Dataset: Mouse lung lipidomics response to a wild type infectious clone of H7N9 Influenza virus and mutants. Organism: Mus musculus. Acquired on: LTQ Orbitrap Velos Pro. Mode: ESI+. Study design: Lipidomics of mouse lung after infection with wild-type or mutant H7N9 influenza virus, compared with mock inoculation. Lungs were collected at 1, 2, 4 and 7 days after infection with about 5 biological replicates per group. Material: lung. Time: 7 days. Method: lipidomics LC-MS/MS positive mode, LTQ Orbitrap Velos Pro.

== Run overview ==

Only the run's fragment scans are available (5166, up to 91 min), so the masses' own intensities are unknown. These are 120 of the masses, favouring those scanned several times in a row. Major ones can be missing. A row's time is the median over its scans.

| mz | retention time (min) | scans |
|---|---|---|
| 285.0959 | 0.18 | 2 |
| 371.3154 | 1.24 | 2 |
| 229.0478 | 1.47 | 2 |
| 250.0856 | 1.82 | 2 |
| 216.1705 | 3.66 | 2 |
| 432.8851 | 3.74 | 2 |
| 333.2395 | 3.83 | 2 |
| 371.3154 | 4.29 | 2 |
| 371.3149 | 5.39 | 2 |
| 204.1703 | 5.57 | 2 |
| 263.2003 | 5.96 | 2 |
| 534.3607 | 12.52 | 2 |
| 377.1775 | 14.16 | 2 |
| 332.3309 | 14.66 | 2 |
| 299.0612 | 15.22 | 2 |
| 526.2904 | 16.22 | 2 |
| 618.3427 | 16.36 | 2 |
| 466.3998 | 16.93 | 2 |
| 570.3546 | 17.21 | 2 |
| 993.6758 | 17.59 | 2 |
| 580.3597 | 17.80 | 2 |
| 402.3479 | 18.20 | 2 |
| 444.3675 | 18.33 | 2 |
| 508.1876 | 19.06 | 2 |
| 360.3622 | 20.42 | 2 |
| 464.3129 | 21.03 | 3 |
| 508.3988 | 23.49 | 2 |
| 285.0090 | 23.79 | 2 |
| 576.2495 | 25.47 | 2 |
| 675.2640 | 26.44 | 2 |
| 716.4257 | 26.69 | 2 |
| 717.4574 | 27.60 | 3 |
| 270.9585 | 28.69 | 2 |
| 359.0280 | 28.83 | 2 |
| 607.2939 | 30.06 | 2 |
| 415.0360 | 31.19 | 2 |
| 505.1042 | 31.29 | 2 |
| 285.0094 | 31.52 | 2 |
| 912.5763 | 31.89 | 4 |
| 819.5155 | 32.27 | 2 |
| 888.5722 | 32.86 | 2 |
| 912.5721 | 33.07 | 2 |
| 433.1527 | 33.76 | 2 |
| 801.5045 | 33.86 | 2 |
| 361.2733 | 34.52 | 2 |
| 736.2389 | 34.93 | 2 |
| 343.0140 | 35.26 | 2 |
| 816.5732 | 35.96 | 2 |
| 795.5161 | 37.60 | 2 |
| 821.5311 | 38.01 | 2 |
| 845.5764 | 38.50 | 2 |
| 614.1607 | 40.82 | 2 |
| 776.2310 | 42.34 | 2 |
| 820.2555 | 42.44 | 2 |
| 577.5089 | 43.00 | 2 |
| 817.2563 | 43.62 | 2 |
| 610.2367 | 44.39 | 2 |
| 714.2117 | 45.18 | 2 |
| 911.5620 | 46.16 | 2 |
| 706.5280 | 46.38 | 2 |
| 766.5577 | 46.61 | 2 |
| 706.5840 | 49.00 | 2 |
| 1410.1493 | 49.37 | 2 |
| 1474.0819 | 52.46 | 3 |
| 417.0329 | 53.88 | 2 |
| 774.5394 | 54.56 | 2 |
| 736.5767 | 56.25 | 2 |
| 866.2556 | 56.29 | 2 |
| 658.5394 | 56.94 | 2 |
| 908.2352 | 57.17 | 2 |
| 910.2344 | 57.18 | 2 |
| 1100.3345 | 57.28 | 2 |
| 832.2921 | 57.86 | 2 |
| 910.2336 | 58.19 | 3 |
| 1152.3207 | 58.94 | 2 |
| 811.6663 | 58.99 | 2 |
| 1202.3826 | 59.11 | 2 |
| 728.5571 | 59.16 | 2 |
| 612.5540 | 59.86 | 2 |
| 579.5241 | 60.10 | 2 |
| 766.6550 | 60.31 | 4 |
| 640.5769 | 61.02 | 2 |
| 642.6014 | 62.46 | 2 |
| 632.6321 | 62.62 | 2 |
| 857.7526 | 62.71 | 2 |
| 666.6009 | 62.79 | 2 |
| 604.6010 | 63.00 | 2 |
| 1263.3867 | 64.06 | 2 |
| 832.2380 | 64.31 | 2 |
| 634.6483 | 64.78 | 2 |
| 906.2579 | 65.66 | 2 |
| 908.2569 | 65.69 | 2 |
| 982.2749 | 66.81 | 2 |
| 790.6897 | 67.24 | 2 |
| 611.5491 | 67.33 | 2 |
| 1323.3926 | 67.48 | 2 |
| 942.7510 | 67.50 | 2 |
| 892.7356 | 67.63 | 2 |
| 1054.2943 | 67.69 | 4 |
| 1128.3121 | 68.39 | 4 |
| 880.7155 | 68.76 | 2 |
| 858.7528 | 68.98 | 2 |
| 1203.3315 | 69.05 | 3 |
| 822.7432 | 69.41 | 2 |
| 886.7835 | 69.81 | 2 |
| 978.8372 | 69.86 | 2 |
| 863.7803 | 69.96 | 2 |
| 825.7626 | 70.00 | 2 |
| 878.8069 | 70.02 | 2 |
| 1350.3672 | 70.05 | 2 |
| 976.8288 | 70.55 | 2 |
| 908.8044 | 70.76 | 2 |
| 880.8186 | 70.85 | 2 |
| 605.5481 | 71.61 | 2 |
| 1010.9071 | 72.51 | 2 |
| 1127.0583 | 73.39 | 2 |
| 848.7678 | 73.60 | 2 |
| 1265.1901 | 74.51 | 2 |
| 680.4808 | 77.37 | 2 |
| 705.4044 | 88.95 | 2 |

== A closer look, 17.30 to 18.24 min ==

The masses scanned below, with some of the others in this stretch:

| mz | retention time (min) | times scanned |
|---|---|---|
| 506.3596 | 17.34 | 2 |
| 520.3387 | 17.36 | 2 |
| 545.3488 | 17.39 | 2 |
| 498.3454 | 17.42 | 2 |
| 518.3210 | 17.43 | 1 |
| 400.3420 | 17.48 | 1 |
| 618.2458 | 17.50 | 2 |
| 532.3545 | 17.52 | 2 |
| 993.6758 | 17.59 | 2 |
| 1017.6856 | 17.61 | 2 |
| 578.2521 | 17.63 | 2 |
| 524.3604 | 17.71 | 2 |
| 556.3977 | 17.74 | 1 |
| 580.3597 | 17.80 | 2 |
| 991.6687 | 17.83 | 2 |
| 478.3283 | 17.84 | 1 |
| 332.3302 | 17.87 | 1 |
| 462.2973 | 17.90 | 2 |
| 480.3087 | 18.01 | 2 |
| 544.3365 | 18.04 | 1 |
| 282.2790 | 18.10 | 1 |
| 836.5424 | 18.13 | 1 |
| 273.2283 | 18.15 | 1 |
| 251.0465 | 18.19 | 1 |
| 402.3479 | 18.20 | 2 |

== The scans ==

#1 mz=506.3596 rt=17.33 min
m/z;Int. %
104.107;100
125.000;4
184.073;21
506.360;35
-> Likely the lipid LPC O-18:2 (C26H52NO6P, [M+H]+). (p = 0.77).
Peak formulas, by exact mass:
506.360 precursor
184.073 C5H15NO4P+
104.107 C5H14NO+

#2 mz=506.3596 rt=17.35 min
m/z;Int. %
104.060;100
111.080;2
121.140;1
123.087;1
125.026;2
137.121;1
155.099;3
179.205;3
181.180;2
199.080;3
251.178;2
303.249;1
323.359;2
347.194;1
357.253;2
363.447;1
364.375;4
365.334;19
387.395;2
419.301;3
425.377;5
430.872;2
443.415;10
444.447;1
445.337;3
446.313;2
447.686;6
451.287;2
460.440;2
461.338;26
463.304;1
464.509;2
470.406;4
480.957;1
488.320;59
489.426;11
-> Ion formula probably C26H53NO6P+.

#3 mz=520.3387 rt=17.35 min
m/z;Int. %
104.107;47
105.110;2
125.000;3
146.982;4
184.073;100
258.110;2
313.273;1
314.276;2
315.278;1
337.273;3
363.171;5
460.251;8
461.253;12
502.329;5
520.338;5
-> Likely the lipid LPC 18:2 (C26H50NO7P, [M+H]+). (p = 0.80).
Peak formulas, by exact mass:
520.338 precursor
502.329 C26H49NO6P+ (H2O lost)
184.073 C5H15NO4P+
104.107 C5H14NO+

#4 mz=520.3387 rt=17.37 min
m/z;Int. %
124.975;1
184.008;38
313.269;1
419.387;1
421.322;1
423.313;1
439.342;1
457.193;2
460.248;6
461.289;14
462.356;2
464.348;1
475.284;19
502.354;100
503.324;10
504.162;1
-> Ion formula C26H51NO7P+; adduct and structure open. This scan alone may not settle the call. Much of the strong signal is not assigned to this ion.

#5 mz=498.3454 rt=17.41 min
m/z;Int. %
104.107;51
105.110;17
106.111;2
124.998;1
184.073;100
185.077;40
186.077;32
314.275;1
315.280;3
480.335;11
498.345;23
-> Ion formula probably C24H51NO7P+. The selected precursor is its M+2 isotope peak. (p = 0.83)

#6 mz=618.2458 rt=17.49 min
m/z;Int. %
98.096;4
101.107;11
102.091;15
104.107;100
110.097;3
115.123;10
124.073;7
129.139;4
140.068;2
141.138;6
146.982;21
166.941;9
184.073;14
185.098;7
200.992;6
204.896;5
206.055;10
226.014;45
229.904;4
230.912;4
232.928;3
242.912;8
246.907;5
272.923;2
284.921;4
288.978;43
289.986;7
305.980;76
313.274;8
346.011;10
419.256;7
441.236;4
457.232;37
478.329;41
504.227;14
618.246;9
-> By mass alone: 141.138 C8H17N2+, 115.123 C6H15N2+, 104.107 C5H14NO+, 102.091 C5H12NO+, 101.107 C5H13N2+. Often a marker: 104.107 (choline); isomers are possible.

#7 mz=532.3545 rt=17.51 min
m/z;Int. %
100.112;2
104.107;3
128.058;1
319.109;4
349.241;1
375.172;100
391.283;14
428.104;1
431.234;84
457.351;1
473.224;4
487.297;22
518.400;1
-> Formula candidates: C31H51NO4P+ 0.83. Top candidate: [M+H]+ of C31H50NO4P. Under C31H51NO4P+: assigned ions: 487.297 C29H44O4P+, 431.234 C25H36O4P+, 375.172 C21H28O4P+, 319.109 C17H20O4P+. Precursor loses C2H7N to 487.297.

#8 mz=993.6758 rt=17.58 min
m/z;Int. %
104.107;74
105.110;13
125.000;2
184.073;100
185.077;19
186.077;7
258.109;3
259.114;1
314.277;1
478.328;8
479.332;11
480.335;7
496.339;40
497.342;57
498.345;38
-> Ion formula probably C48H101N2O14P2+. The selected precursor is its M+2 isotope peak. (p = 0.56)

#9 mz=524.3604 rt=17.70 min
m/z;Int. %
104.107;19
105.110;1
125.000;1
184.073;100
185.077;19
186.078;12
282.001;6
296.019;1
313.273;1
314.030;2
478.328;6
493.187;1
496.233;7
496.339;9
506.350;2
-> Ion formula probably C26H53NO7P+. The selected precursor is its M+2 isotope peak. (p = 0.72)

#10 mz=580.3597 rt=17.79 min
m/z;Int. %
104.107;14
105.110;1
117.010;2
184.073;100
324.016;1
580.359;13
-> Ion formula probably C28H55NO9P+. (p = 0.90). Class: Glycerophospholipids.
Peak formulas, by exact mass:
580.359 precursor
184.073 C5H15NO4P+
104.107 C5H14NO+

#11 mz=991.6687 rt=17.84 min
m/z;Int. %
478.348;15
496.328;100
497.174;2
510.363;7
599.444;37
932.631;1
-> Ion formula C48H101N2O14P2+; adduct and structure open. This scan alone may not settle the call. (p = 0.97).
Peak formulas, by exact mass:
478.348 C35H44N+

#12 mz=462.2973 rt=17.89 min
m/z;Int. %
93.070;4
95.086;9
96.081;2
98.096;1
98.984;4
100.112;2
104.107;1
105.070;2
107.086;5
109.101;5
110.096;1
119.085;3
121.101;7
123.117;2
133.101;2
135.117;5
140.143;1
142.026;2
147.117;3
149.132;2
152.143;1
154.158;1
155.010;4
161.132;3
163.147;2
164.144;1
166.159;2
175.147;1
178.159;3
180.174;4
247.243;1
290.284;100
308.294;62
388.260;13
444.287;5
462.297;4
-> Likely the lipid LPE O-18:3 (C23H44NO6P, [M+H]+). (p = 0.81).
Peak formulas, by exact mass:
462.297 precursor
444.287 C23H43NO5P+ (H2O lost)
388.260 C20H39NO4P+ (C3H6O2 lost)
308.294 C20H38NO+ (C3H7O5P lost)
290.284 C20H36N+ (C3H9O6P lost)
180.174 C12H22N+
155.010 C3H8O5P+
135.117 C10H15+
121.101 C9H13+
109.101 C8H13+
107.086 C8H11+
98.984 H4O4P+
95.086 C7H11+

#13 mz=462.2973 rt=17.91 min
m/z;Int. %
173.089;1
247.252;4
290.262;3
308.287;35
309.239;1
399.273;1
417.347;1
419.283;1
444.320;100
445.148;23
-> Ion formula C23H45NO6P+; adduct and structure open. This scan alone may not settle the call. Much of the strong signal is not assigned to this ion.

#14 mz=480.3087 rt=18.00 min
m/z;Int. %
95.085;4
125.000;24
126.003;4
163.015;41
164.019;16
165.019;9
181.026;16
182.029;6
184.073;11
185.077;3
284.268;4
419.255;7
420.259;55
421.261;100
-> Ion formula probably C23H47NO7P+. This scan alone may not settle the call.

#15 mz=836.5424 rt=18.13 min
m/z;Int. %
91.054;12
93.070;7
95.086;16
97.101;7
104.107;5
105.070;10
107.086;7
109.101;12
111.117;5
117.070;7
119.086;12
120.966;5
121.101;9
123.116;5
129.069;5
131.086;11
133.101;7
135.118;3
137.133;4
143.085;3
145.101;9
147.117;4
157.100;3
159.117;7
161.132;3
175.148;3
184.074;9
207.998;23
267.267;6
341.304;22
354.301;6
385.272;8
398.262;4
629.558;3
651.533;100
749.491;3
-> PS 40:6, C46H78NO10P, [M+H]+; phosphatidylserine by its class-specific fragments.
Peak formulas, by exact mass:
354.301 C21H40NO3+
341.304 C21H41O3+
267.267 C18H35O+
159.117 C12H15+
147.117 C11H15+
145.101 C11H13+
137.133 C10H17+
133.101 C10H13+
131.086 C10H11+
129.069 C10H9+
123.116 C9H15+
121.101 C9H13+
119.086 C9H11+
117.070 C9H9+
111.117 C8H15+
109.101 C8H13+
107.086 C8H11+
105.070 C8H9+
97.101 C7H13+
95.086 C7H11+
93.070 C7H9+
91.054 C7H7+

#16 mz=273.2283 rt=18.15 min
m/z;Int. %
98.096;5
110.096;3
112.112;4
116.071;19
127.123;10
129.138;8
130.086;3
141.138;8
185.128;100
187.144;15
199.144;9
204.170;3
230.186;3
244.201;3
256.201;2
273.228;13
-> Likely formula C13H28N4O2 ([M+H]+, ion C13H29N4O2+). (p = 0.70).
Peak formulas, by exact mass:
273.228 precursor
199.144 C10H19N2O2+ (C3H10N2 lost)
187.144 C9H19N2O2+ (C4H10N2 lost)
185.128 C9H17N2O2+ (C4H12N2 lost)
141.138 C8H17N2+ (C5H12N2O2 lost)
129.138 C7H17N2+ (C6H12N2O2 lost)
127.123 C7H15N2+ (C6H14N2O2 lost)
116.071 C5H10NO2+ (C8H19N3 lost)
112.112 C7H14N+ (C6H15N3O2 lost)
98.096 C6H12N+ (C7H17N3O2 lost)

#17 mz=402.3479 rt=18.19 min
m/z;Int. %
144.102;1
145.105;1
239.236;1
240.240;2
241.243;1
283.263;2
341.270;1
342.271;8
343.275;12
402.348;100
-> Precursor loses C3H9N to 343.275. By mass alone: 144.102 C7H14NO2+.

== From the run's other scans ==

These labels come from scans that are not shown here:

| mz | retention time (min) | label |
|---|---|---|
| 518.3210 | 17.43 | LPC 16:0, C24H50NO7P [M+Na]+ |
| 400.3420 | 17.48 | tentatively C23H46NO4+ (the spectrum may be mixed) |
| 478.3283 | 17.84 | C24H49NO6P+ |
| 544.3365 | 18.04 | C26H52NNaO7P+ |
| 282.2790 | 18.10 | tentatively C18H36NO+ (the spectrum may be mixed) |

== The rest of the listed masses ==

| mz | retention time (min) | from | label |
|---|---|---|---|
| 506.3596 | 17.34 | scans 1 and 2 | likely LPC O-18:2, C26H52NO6P [M+H]+ |
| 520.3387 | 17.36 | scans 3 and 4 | likely LPC 18:2, C26H50NO7P [M+H]+ |
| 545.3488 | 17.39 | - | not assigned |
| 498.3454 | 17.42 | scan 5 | perhaps an isotope peak of C24H51NO7P+ |
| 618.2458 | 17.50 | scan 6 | not assigned |
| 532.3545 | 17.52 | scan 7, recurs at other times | not assigned (perhaps background, or a peak's tail) |
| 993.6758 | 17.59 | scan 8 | perhaps an isotope peak of C48H101N2O14P2+ |
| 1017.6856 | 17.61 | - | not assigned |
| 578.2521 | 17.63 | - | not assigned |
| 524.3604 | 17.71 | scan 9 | perhaps an isotope peak of C26H53NO7P+ |
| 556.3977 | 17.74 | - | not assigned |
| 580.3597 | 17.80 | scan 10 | tentatively C28H55NO9P+ |
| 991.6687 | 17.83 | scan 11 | probably C48H101N2O14P2+ |
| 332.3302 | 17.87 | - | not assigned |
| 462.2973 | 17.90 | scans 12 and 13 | likely LPE O-18:3, C23H44NO6P [M+H]+ |
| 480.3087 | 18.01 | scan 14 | tentatively C23H47NO7P+ |
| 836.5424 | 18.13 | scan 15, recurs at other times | PS 40:6, C46H78NO10P [M+H]+ (perhaps background, or a peak's tail) |
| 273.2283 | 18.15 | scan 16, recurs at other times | probably C13H28N4O2 [M+H]+ (perhaps background, or a peak's tail) |
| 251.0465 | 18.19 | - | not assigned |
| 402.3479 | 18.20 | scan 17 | not assigned |